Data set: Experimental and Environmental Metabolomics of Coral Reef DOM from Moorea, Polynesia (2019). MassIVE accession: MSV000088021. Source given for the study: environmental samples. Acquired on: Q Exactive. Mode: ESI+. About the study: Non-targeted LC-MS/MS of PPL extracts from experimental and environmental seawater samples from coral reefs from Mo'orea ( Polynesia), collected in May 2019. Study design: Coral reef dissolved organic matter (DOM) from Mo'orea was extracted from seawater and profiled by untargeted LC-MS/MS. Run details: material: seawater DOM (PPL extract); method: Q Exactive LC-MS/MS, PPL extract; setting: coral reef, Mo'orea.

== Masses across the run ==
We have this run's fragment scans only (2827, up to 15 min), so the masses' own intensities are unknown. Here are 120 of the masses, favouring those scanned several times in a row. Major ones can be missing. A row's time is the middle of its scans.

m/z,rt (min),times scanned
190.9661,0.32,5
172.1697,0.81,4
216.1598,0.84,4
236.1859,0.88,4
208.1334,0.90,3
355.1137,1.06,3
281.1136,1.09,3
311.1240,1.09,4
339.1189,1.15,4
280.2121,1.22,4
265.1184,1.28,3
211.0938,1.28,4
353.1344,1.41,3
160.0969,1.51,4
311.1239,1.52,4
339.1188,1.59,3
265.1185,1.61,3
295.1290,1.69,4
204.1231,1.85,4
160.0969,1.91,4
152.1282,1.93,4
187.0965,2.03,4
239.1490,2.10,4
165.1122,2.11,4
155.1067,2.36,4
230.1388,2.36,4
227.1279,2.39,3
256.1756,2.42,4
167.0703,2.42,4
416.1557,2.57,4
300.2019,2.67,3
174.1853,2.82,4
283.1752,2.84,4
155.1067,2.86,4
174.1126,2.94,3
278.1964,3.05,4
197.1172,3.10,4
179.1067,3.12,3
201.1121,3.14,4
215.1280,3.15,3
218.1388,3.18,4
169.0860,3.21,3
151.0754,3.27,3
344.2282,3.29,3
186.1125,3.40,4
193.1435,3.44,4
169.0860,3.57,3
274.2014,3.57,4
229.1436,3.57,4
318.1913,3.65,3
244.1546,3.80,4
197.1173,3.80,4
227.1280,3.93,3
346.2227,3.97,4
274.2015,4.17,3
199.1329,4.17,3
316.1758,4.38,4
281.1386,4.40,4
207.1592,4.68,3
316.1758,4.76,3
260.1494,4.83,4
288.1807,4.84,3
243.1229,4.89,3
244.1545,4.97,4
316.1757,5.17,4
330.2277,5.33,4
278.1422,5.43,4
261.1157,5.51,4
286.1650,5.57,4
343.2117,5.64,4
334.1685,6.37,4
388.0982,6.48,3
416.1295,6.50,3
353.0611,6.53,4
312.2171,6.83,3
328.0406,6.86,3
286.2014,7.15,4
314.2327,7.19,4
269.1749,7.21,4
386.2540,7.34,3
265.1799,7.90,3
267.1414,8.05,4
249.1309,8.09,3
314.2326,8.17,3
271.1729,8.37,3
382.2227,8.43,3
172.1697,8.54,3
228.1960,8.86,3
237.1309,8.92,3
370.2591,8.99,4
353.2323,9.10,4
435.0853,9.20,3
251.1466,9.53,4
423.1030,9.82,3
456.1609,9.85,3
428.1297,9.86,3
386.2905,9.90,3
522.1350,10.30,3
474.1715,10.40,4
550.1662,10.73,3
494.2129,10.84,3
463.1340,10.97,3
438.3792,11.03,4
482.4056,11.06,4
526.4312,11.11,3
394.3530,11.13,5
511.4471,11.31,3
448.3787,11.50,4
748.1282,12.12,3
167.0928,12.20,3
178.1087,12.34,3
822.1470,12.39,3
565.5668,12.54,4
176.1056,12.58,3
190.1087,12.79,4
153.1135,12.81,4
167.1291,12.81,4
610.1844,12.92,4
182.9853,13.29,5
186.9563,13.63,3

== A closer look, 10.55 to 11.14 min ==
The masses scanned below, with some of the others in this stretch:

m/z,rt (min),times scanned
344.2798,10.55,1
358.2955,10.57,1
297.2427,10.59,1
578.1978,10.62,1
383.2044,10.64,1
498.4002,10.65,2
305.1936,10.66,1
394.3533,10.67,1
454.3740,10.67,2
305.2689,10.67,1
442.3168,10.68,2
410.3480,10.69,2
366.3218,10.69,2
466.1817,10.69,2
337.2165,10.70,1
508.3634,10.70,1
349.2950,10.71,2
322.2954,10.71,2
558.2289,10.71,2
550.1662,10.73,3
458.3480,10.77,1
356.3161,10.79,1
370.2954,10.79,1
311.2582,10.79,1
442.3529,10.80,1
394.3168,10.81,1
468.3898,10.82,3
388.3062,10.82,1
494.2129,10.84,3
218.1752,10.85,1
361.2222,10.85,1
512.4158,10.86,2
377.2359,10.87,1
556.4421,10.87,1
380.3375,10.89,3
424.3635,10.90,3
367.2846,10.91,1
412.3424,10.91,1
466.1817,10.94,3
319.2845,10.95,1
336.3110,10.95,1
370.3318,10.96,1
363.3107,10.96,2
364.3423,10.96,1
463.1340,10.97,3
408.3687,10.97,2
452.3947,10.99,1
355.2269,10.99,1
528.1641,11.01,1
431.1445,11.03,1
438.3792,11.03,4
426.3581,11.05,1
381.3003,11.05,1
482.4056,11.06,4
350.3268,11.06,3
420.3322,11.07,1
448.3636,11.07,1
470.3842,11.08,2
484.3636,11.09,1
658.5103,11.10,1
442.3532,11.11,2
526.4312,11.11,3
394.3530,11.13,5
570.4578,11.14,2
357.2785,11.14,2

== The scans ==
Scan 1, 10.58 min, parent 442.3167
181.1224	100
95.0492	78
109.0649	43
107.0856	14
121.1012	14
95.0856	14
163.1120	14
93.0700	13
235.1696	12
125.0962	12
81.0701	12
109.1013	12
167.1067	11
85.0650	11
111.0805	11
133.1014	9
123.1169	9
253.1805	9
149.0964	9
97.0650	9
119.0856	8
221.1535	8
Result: Tentative composition C24H44NO6+.
Peaks: 81.0701 C6H9+ | 85.0650 C5H9O+ | 93.0700 C7H9+ | 95.0492 C6H7O+ | 95.0856 C7H11+ | 97.0650 C6H9O+ | 107.0856 C8H11+ | 109.0649 C7H9O+ | 109.1013 C8H13+ | 111.0805 C7H11O+ | 119.0856 C9H11+ | 123.1169 C9H15+ | 125.0962 C8H13O+ | 163.1120 C11H15O+ | 167.1067 C10H15O2+ | 181.1224 C11H17O2+ | 221.1535 C14H21O2+ | 235.1696 C15H23O2+ | 253.1805 C15H25O3+

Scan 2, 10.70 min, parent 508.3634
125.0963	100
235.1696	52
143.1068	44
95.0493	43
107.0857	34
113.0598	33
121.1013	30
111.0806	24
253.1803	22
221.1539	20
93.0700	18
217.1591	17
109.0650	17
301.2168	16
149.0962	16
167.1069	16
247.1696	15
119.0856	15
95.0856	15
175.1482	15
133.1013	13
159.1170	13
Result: Ion formula C29H50NO6+; adduct and structure open.
Peaks: 93.0700 C7H9+ | 95.0493 C6H7O+ | 95.0856 C7H11+ | 107.0857 C8H11+ | 109.0650 C7H9O+ | 111.0806 C7H11O+ | 113.0598 C6H9O2+ | 119.0856 C9H11+ | 125.0963 C8H13O+ | 143.1068 C8H15O2+ | 159.1170 C12H15+ | 167.1069 C10H15O2+ | 175.1482 C13H19+ | 217.1591 C15H21O+ | 221.1539 C14H21O2+ | 235.1696 C15H23O2+ | 247.1696 C16H23O2+ | 253.1803 C15H25O3+ | 301.2168 C20H29O2+

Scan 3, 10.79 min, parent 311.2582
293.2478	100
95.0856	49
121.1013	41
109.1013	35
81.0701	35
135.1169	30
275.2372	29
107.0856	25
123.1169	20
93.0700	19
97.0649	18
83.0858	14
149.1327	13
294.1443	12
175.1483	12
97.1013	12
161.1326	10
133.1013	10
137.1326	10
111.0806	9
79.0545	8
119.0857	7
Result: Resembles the [M+H]+ spectrum of FA 20:2 (m/z 309.2788); the precursor differs by +O -CH2. So [M+H]+ of C19H34O3. The link is tentative.
Peaks: 79.0545 C6H7+ | 81.0701 C6H9+ | 83.0858 C6H11+ | 93.0700 C7H9+ | 95.0856 C7H11+ | 97.0649 C6H9O+ | 97.1013 C7H13+ | 107.0856 C8H11+ | 109.1013 C8H13+ | 111.0806 C7H11O+ | 119.0857 C9H11+ | 123.1169 C9H15+ | 135.1169 C10H15+ | 137.1326 C10H17+ | 149.1327 C11H17+ | 161.1326 C12H17+ | 275.2372 C19H31O+ (loss of 2 H2O) | 293.2478 C19H33O2+ (loss of H2O)

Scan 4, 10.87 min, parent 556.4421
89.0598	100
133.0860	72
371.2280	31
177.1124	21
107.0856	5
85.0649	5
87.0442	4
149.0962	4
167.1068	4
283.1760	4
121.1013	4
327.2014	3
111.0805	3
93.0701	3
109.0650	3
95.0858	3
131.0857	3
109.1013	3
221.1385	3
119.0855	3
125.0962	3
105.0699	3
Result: Likely Octaethylene glycol monododecyl ether, CCCCCCCCCCCCOCCOCCOCCOCCOCCOCCOCCOCCO or a close isomer (C28H58O9, [M+NH4]+).
Peaks: 85.0649 C5H9O+ | 87.0442 C4H7O2+ | 89.0598 C4H9O2+ | 107.0856 C8H11+ | 177.1124 C8H17O4+ | 371.2280 C16H35O9+

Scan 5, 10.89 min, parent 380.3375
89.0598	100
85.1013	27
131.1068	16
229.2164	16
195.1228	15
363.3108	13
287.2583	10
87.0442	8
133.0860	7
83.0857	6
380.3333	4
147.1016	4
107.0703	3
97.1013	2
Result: 3,6,9,12-Tetraoxatetracosan-1-ol, CCCCCCCCCCCCOCCOCCOCCOCCO or a close isomer (C20H42O5, [M+NH4]+).
Possible structures for C20H42O5 [M+NH4]+ (probability): 3,6,9,12-Tetraoxatetracosan-1-ol, CCCCCCCCCCCCOCCOCCOCCOCCO, p=0.33 | CCCCCCCCCCOCCOCCOCC(C)OCC(C)O (in silico), p=0.07 | none of these, p=0.60
Peaks: 83.0857 C6H11+ | 85.1013 C6H13+ | 87.0442 C4H7O2+ | 131.1068 C7H15O2+ | 195.1228 C8H19O5+ | 287.2583 C17H35O3+ | 363.3108 C20H43O5+ (loss of NH3) | 380.3333 C20H46NO5+ precursor

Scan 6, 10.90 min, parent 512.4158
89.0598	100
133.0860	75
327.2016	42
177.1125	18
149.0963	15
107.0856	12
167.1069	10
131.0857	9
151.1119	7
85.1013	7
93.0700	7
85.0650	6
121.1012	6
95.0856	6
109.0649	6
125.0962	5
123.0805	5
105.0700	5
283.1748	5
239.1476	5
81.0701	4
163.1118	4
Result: Ion C26H58NO8+, likely [M+NH4]+ of C26H54O8; structure open. Class: Organooxygen compounds.
Peaks: 81.0701 C6H9+ | 85.0650 C5H9O+ | 85.1013 C6H13+ | 89.0598 C4H9O2+ | 93.0700 C7H9+ | 95.0856 C7H11+ | 105.0700 C8H9+ | 107.0856 C8H11+ | 109.0649 C7H9O+ | 125.0962 C8H13O+ | 131.0857 C10H11+ | 151.1119 C10H15O+ | 163.1118 C11H15O+ | 167.1069 C10H15O2+ | 177.1125 C8H17O4+ | 283.1748 C12H27O7+ | 327.2016 C14H31O8+

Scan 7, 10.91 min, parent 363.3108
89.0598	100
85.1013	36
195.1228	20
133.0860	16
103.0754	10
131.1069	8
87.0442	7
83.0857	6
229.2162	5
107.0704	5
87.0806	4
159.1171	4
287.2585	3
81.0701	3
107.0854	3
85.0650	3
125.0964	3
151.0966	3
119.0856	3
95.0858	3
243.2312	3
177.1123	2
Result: Comes out with scan 5, and together they fit one molecule, C20H42O5, as [M+NH4]+ there and [M+H]+ here. [M+H]+ of C20H42O5; a weak lead is 3,6,9,12-Tetraoxatetracosan-1-ol, CCCCCCCCCCCCOCCOCCOCCOCCO or something close to it. Class: Organooxygen compounds.
Possible structures for C20H42O5 [M+H]+ (probability): 3,6,9,12-Tetraoxatetracosan-1-ol, CCCCCCCCCCCCOCCOCCOCCOCCO, p=0.29 | 2-[2-[2-[2-(3-methylundecoxy)ethoxy]ethoxy]ethoxy]ethanol, CCCCCCCCC(C)CCOCCOCCOCCOCCO, p=0.03 | none of these, p=0.68
Peaks: 83.0857 C6H11+ | 85.1013 C6H13+ | 87.0442 C4H7O2+ | 87.0806 C5H11O+ | 103.0754 C5H11O2+ | 107.0704 C4H11O3+ | 131.1069 C7H15O2+ | 159.1171 C12H15+ | 195.1228 C8H19O5+ | 229.2162 C14H29O2+

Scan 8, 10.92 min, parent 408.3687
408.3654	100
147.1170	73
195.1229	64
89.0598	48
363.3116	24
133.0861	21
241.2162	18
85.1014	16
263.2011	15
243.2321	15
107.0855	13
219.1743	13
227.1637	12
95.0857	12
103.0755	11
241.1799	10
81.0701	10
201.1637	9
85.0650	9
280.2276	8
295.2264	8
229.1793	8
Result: Losses from the precursor: C2H7N to 363.3116. Fragments with one fitting formula: 147.1170 C11H15+, 107.0855 C8H11+, 103.0755 C5H11O2+, 95.0857 C7H11+, 89.0598 C4H9O2+, 85.1014 C6H13+, 85.0650 C5H9O+, 81.0701 C6H9+. Often a marker: 89.0598 (polyethylene glycol unit); isomers are possible.

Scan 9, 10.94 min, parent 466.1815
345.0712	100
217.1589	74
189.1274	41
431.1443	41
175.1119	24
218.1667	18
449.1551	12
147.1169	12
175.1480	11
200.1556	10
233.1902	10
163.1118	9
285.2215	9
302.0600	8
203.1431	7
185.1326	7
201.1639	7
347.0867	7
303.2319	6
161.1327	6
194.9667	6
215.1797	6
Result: Losses from the precursor: NH3 to 449.1551, H2O + NH3 to 431.1443. Fragments with one fitting formula: 163.1118 C11H15O+, 161.1327 C12H17+, 147.1169 C11H15+.

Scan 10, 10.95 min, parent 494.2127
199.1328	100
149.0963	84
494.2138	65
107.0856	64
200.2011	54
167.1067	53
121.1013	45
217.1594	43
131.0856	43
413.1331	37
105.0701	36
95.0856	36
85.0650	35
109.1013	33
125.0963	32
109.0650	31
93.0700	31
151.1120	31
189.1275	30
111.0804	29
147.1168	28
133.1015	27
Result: Fragments with one fitting formula: 167.1067 C10H15O2+, 151.1120 C10H15O+, 147.1168 C11H15+, 131.0856 C10H11+, 125.0963 C8H13O+, 111.0804 C7H11O+, 109.1013 C8H13+, 109.0650 C7H9O+, 107.0856 C8H11+, 105.0701 C8H9+, 95.0856 C7H11+, 93.0700 C7H9+, 85.0650 C5H9O+.

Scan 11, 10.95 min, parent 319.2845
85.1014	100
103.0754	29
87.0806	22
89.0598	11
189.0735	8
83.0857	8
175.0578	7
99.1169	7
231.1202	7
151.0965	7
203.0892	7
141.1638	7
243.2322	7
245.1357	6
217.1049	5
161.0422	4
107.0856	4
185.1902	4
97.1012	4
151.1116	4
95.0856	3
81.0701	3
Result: [M+H]+ of C18H38O4; a weak lead is Triethylene Glycol Monododecyl Ether, CCCCCCCCCCCCOCCOCCOCCO or something close to it. Class: Organooxygen compounds.
Peaks: 83.0857 C6H11+ | 85.1014 C6H13+ | 87.0806 C5H11O+ | 99.1169 C7H15+ | 103.0754 C5H11O2+ | 107.0856 C8H11+ | 141.1638 C10H21+ | 151.0965 C6H15O4+ | 185.1902 C12H25O+ | 243.2322 C15H31O2+ (loss of C3H8O2)

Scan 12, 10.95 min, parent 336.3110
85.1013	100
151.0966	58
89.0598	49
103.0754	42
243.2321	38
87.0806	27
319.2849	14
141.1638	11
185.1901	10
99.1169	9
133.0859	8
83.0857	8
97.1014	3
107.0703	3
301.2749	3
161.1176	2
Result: Elutes with scan 11, and together they fit one molecule, C18H38O4, as [M+H]+ there and [M+NH4]+ here. [M+NH4]+ of C18H38O4; a weak lead is Triethylene Glycol Monododecyl Ether, CCCCCCCCCCCCOCCOCCOCCO or something close to it.
Peaks: 83.0857 C6H11+ | 85.1013 C6H13+ | 87.0806 C5H11O+ | 99.1169 C7H15+ | 103.0754 C5H11O2+ | 141.1638 C10H21+ | 151.0966 C6H15O4+ | 243.2321 C15H31O2+ | 319.2849 C18H39O4+ (loss of NH3)

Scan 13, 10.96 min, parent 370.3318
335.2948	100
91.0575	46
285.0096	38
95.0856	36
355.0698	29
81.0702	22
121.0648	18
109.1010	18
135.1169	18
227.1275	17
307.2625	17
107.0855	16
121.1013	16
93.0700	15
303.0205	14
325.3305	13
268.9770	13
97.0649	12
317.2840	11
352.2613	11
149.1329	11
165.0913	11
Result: Ion C22H44NO3+, likely [M+NH4]+ of C22H40O3; structure open.
Peaks: 81.0702 C6H9+ | 93.0700 C7H9+ | 95.0856 C7H11+ | 97.0649 C6H9O+ | 107.0855 C8H11+ | 109.1010 C8H13+ | 121.0648 C8H9O+ | 135.1169 C10H15+ | 149.1329 C11H17+ | 165.0913 C10H13O2+ | 307.2625 C20H35O2+ | 317.2840 C22H37O+ (loss of 2 H2O + NH3) | 335.2948 C22H39O2+ (loss of H2O + NH3)

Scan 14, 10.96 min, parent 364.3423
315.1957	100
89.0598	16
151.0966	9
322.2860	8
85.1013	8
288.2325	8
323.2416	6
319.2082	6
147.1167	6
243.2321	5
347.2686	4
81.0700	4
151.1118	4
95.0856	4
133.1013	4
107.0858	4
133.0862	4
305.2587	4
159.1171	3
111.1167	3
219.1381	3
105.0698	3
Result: Tentative composition C20H46NO4+. This scan alone may not settle the call. Some main peaks are unassigned, so the spectrum may be mixed.

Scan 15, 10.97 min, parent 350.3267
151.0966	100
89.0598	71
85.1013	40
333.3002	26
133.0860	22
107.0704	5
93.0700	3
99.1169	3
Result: [M+NH4]+ of C19H40O4; a weak lead is 2-[2-(2-tridecoxyethoxy)ethoxy]ethanol, CCCCCCCCCCCCCOCCOCCOCCO or something close to it. Class: Organooxygen compounds.
Peaks: 85.1013 C6H13+ | 107.0704 C4H11O3+ | 151.0966 C6H15O4+ | 333.3002 C19H41O4+ (loss of NH3)

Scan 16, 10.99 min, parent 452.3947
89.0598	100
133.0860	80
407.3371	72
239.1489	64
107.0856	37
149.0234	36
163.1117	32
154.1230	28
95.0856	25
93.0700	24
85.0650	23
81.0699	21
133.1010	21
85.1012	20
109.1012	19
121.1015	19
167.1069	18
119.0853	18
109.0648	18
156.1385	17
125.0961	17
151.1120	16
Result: Ion formula C24H54NO6+; adduct and structure open. Class: Organooxygen compounds.
Peaks: 81.0699 C6H9+ | 85.0650 C5H9O+ | 85.1012 C6H13+ | 93.0700 C7H9+ | 95.0856 C7H11+ | 107.0856 C8H11+ | 109.0648 C7H9O+ | 109.1012 C8H13+ | 119.0853 C9H11+ | 125.0961 C8H13O+ | 151.1120 C10H15O+ | 154.1230 C9H16NO+ | 156.1385 C9H18NO+ | 163.1117 C11H15O+ | 167.1069 C10H15O2+ | 239.1489 C10H23O6+ | 407.3371 C22H47O6+ (loss of C2H7N)

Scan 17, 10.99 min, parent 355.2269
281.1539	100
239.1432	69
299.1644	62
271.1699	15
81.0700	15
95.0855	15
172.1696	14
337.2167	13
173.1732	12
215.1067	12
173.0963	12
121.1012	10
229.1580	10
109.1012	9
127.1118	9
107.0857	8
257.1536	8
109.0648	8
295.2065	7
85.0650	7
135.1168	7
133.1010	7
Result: Ion formula C23H31O3+; adduct and structure open.
Peaks: 81.0700 C6H9+ | 85.0650 C5H9O+ | 95.0855 C7H11+ | 107.0857 C8H11+ | 109.0648 C7H9O+ | 109.1012 C8H13+ | 127.1118 C8H15O+ | 135.1168 C10H15+ | 173.0963 C12H13O+ | 215.1067 C14H15O2+ | 229.1580 C16H21O+ | 239.1432 C17H19O+ | 257.1536 C17H21O2+ (loss of C6H10O) | 271.1699 C18H23O2+ (loss of C5H8O) | 281.1539 C19H21O2+ (loss of C4H10O) | 295.2065 C21H27O+ (loss of C2H4O2) | 299.1644 C19H23O3+ (loss of C4H8) | 337.2167 C23H29O2+ (loss of H2O)

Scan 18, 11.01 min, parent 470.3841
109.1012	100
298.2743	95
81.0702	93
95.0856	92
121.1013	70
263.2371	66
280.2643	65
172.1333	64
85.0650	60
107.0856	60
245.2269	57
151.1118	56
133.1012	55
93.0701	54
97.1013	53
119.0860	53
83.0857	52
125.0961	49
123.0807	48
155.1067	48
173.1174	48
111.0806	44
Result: Tentative composition C27H52NO5+.
Peaks: 81.0702 C6H9+ | 83.0857 C6H11+ | 85.0650 C5H9O+ | 93.0701 C7H9+ | 95.0856 C7H11+ | 97.1013 C7H13+ | 107.0856 C8H11+ | 109.1012 C8H13+ | 111.0806 C7H11O+ | 119.0860 C9H11+ | 125.0961 C8H13O+ | 151.1118 C10H15O+ | 155.1067 C9H15O2+ | 172.1333 C9H18NO2+ | 173.1174 C9H17O3+ | 245.2269 C18H29+ | 263.2371 C18H31O+ | 280.2643 C18H34NO+ | 298.2743 C18H36NO2+

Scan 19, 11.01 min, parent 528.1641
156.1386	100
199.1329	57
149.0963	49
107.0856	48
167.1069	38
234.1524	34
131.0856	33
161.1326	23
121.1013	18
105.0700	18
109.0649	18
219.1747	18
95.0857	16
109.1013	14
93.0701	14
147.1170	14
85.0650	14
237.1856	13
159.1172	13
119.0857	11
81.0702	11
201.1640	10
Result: Ranked ion formulas (unconfirmed): C34H26NO3S+ 0.09. Fragments with one fitting formula: 167.1069 C10H15O2+, 161.1326 C12H17+, 159.1172 C12H15+, 156.1386 C9H18NO+, 147.1170 C11H15+, 131.0856 C10H11+, 119.0857 C9H11+, 109.1013 C8H13+, 109.0649 C7H9O+, 107.0856 C8H11+, 105.0700 C8H9+, 95.0857 C7H11+, 93.0701 C7H9+, 85.0650 C5H9O+, 81.0702 C6H9+.

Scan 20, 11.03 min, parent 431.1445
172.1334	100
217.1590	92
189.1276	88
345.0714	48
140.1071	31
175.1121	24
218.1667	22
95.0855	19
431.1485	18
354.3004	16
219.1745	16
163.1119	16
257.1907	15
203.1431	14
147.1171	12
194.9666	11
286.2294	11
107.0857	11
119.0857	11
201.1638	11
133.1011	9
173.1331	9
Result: Ranked ion formulas (unconfirmed): C21H23N2O8+ 0.18. Fragments with one fitting formula: 173.1331 C13H17+, 172.1334 C9H18NO2+, 163.1119 C11H15O+, 147.1171 C11H15+, 140.1071 C8H14NO+, 119.0857 C9H11+, 107.0857 C8H11+, 95.0855 C7H11+.

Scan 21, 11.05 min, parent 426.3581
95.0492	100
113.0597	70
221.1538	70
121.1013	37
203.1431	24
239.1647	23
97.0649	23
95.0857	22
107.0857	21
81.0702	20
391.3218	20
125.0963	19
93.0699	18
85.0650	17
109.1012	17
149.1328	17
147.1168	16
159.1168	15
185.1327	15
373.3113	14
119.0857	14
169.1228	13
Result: Ion formula C25H48NO4+; adduct and structure open.
Peaks: 81.0702 C6H9+ | 85.0650 C5H9O+ | 93.0699 C7H9+ | 95.0492 C6H7O+ | 95.0857 C7H11+ | 97.0649 C6H9O+ | 107.0857 C8H11+ | 109.1012 C8H13+ | 113.0597 C6H9O2+ | 119.0857 C9H11+ | 125.0963 C8H13O+ | 147.1168 C11H15+ | 149.1328 C11H17+ | 159.1168 C12H15+ | 169.1228 C10H17O2+ | 185.1327 C14H17+ | 203.1431 C14H19O+ | 221.1538 C14H21O2+ | 239.1647 C14H23O3+ | 373.3113 C25H41O2+ (loss of 2 H2O + NH3) | 391.3218 C25H43O3+ (loss of H2O + NH3)

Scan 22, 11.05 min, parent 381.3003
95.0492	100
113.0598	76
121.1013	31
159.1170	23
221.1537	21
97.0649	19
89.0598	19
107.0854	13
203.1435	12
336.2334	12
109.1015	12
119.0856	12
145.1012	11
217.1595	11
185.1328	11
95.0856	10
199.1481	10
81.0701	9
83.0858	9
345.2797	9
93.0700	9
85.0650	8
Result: Tentative composition C23H41O4+.
Peaks: 81.0701 C6H9+ | 83.0858 C6H11+ | 85.0650 C5H9O+ | 93.0700 C7H9+ | 95.0492 C6H7O+ | 95.0856 C7H11+ | 97.0649 C6H9O+ | 107.0854 C8H11+ | 109.1015 C8H13+ | 113.0598 C6H9O2+ | 119.0856 C9H11+ | 145.1012 C11H13+ | 159.1170 C12H15+ | 185.1328 C14H17+ | 199.1481 C15H19+ | 203.1435 C14H19O+ | 221.1537 C14H21O2+ | 345.2797 C23H37O2+ (loss of 2 H2O)

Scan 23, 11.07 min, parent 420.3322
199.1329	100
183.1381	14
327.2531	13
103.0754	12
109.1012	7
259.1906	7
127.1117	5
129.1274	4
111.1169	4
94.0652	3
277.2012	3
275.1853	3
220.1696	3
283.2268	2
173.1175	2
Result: [M+NH4]+ of C22H42O6; a weak lead is Bis(2-butoxyethyl) decanedioate, CCCCOCCOC(=O)CCCCCCCCC(=O)OCCOCCCC or something close to it.
Peaks: 103.0754 C5H11O2+ | 109.1012 C8H13+ | 127.1117 C8H15O+ | 183.1381 C11H19O2+ | 199.1329 C11H19O3+ | 259.1906 C14H27O4+ | 327.2531 C19H35O4+

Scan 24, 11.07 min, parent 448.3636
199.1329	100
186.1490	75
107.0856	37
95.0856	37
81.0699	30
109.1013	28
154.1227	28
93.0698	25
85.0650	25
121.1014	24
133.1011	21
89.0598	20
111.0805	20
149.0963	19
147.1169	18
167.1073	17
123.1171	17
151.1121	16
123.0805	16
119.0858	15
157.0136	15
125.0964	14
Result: Ion formula C24H50NO6+; adduct and structure open. This scan alone may not settle the call.
Peaks: 81.0699 C6H9+ | 85.0650 C5H9O+ | 93.0698 C7H9+ | 95.0856 C7H11+ | 107.0856 C8H11+ | 109.1013 C8H13+ | 111.0805 C7H11O+ | 119.0858 C9H11+ | 123.1171 C9H15+ | 125.0964 C8H13O+ | 147.1169 C11H15+ | 151.1121 C10H15O+ | 154.1227 C9H16NO+ | 167.1073 C10H15O2+ | 186.1490 C10H20NO2+ | 199.1329 C11H19O3+

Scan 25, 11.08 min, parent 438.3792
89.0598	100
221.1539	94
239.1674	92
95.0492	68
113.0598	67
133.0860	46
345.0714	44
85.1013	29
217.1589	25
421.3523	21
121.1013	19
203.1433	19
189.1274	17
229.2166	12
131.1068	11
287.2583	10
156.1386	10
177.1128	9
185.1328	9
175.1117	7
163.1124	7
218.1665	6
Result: [M+NH4]+ of C23H48O6; a weak lead is 2-[2-[2-[2-(2-tridecoxyethoxy)ethoxy]ethoxy]ethoxy]ethanol, CCCCCCCCCCCCCOCCOCCOCCOCCOCCO or something close to it. Class: Organooxygen compounds.
Possible structures for C23H48O6 [M+NH4]+ (probability): 2-[2-[2-[2-(2-tridecoxyethoxy)ethoxy]ethoxy]ethoxy]ethanol, CCCCCCCCCCCCCOCCOCCOCCOCCOCCO, p=0.14 | none of these, p=0.86
Peaks: 85.1013 C6H13+ | 95.0492 C6H7O+ | 113.0598 C6H9O2+ | 131.1068 C7H15O2+ | 156.1386 C9H18NO+ | 163.1124 C11H15O+ | 175.1117 C12H15O+ | 185.1328 C14H17+ | 189.1274 C13H17O+ | 203.1433 C14H19O+ | 217.1589 C15H21O+ | 221.1539 C14H21O2+ | 229.2166 C14H29O2+ | 421.3523 C23H49O6+ (loss of NH3)

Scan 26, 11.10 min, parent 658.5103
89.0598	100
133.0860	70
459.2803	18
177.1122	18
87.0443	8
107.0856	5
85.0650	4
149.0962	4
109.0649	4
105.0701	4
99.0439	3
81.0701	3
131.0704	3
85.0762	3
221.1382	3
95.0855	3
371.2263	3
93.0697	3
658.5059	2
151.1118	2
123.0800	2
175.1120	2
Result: Ion C33H72NO11+, likely [M+NH4]+ of C33H68O11; structure open.
Possible structures for C33H68O11 [M+NH4]+ (probability): C13-Alcohol-10-ethoxylate, CCCCCCCCCCCCCOCCOCCOCCOCCOCCOCCOCCOCCOCCOCCO, p=0.22 | CCCCCCCCCCCC(C)OCCOCCOCCOCCOCCOCCOCCOCCOCCOCCO, p=0.20 | CC(C)CCCCCCCCCCOCCOCCOCCOCCOCCOCCOCCOCCOCCOCCO, p=0.05 | none of these, p=0.53
Peaks: 85.0650 C5H9O+ | 87.0443 C4H7O2+ | 89.0598 C4H9O2+ | 107.0856 C8H11+ | 177.1122 C8H17O4+ | 459.2803 C20H43O11+ | 658.5059 C33H72NO11+ precursor

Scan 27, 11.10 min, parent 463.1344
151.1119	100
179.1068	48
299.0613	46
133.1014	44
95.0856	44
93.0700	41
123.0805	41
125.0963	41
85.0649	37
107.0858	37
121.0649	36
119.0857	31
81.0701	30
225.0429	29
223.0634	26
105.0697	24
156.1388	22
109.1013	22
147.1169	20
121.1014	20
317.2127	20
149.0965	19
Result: Fragments with one fitting formula: 156.1388 C9H18NO+, 151.1119 C10H15O+, 147.1169 C11H15+, 125.0963 C8H13O+, 121.0649 C8H9O+, 119.0857 C9H11+, 109.1013 C8H13+, 107.0858 C8H11+, 105.0697 C8H9+, 95.0856 C7H11+, 93.0700 C7H9+, 85.0649 C5H9O+, 81.0701 C6H9+.

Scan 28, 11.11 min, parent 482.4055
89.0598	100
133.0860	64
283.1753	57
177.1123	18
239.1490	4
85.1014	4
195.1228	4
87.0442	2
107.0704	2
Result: Ion C25H56NO7+, likely [M+NH4]+ of C25H52O7; structure open. Class: Organooxygen compounds.
Possible structures for C25H52O7 [M+NH4]+ (probability): CCCCCCCCCCCCCOCCOCCOCCOCCOCCOCCO, p=0.27 | CCCCCCCCCCCC(C)OCCOCCOCCOCCOCCOCCO (in silico), p=0.08 | none of these, p=0.65
Peaks: 85.1014 C6H13+ | 195.1228 C8H19O5+ | 239.1490 C10H23O6+ | 283.1753 C12H27O7+

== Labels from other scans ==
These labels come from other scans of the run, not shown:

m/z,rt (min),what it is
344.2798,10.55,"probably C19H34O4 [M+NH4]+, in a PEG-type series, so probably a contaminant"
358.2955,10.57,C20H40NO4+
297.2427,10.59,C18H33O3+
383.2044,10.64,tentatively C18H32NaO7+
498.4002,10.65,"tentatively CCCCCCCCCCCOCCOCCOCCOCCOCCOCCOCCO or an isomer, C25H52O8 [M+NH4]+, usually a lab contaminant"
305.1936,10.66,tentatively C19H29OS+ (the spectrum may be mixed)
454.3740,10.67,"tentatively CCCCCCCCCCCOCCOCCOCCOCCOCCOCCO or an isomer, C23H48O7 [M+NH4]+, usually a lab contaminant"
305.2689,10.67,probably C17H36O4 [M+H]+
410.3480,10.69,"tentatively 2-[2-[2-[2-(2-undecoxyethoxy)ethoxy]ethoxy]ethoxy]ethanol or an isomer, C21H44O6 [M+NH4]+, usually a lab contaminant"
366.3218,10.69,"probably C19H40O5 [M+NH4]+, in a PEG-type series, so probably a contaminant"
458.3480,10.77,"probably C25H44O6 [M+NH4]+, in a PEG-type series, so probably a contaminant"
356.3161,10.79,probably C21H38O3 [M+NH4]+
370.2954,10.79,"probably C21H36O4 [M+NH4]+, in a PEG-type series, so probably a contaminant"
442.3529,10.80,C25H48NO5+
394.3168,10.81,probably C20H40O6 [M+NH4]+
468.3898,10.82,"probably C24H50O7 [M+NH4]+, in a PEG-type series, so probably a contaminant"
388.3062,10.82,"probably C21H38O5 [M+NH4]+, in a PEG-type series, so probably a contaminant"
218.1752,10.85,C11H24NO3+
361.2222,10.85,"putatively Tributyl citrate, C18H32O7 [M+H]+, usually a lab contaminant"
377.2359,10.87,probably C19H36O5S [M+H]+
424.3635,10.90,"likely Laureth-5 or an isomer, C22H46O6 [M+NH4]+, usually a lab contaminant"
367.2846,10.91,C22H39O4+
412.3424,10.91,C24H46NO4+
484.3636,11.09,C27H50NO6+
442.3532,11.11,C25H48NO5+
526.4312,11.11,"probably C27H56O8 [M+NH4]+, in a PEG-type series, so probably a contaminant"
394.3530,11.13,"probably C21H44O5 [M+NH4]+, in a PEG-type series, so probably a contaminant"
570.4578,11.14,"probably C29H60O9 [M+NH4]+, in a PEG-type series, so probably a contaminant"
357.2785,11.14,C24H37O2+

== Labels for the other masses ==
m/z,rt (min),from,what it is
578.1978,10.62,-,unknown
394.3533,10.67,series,"probably an ethoxylated polymer, in a series 44.026 Da apart in neutral mass"
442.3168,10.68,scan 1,tentatively C24H44NO6+
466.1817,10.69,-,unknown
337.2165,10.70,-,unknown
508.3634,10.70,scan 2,C29H50NO6+
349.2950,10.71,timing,"probably [M+H]+ of the molecule that gives 366.3218 (C19H40O5), in a PEG-type series, so probably a contaminant"
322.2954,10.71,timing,probably [M+NH4]+ of the molecule that gives 305.2689 (C17H36O4)
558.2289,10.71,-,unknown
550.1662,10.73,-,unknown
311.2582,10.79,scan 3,probably C19H34O3 [M+H]+
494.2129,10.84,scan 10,unknown
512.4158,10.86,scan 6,"probably C26H54O8 [M+NH4]+, in a PEG-type series, so probably a contaminant"
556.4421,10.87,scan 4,"likely Octaethylene glycol monododecyl ether or an isomer, C28H58O9 [M+NH4]+, usually a lab contaminant"
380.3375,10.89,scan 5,"3,6,9,12-Tetraoxatetracosan-1-ol or an isomer, C20H42O5 [M+NH4]+, usually a lab contaminant"
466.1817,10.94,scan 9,unknown
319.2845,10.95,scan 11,"tentatively Triethylene Glycol Monododecyl Ether or an isomer, C18H38O4 [M+H]+, usually a lab contaminant"
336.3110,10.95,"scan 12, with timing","probably [M+NH4]+ of the molecule that gives 319.2845 (tentatively Triethylene Glycol Monododecyl Ether or an isomer), usually a lab contaminant"
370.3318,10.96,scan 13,probably C22H40O3 [M+NH4]+
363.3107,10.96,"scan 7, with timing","probably [M+H]+ of the molecule that gives 380.3375 (3,6,9,12-Tetraoxatetracosan-1-ol or an isomer), usually a lab contaminant"
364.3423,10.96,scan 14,"tentatively C20H46NO4+ (the spectrum may be mixed), in a PEG-type series, so probably a contaminant"
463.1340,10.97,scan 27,unknown
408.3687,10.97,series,"probably an ethoxylated polymer, in a series 44.026 Da apart in neutral mass"
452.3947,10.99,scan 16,"C24H54NO6+, in a PEG-type series, so probably a contaminant"
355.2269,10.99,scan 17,C23H31O3+
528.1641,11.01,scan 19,unknown
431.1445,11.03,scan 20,unknown
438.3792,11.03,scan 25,"tentatively 2-[2-[2-[2-(2-tridecoxyethoxy)ethoxy]ethoxy]ethoxy]ethanol or an isomer, C23H48O6 [M+NH4]+, usually a lab contaminant"
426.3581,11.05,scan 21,C25H48NO4+
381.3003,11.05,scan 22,tentatively C23H41O4+
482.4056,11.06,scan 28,"probably C25H52O7 [M+NH4]+, in a PEG-type series, so probably a contaminant"
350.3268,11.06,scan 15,"tentatively 2-[2-(2-tridecoxyethoxy)ethoxy]ethanol or an isomer, C19H40O4 [M+NH4]+, usually a lab contaminant"
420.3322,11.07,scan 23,"tentatively Bis(2-butoxyethyl) decanedioate or an isomer, C22H42O6 [M+NH4]+, usually a lab contaminant"
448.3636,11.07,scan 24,probably C24H50NO6+
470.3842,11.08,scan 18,tentatively C27H52NO5+
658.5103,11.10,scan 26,probably C33H68O11 [M+NH4]+

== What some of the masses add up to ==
- At 10.67 min, 2 masses probably come from one molecule, C17H36O4: 305.2689 [M+H]+ and 322.2954 [M+NH4]+.
- At 10.69 min, 2 masses probably come from one molecule, C19H40O5, in a PEG-type series, so probably a contaminant: 366.3218 [M+NH4]+ and 349.2950 [M+H]+.
- At 10.89 min, 2 masses probably come from one molecule, 3,6,9,12-Tetraoxatetracosan-1-ol or an isomer (C20H42O5), usually a lab contaminant: 380.3375 [M+NH4]+ and 363.3107 [M+H]+.
- At 10.95 min, 2 masses probably come from one molecule, tentatively Triethylene Glycol Monododecyl Ether or an isomer (C18H38O4), usually a lab contaminant: 319.2845 [M+H]+ and 336.3110 [M+NH4]+.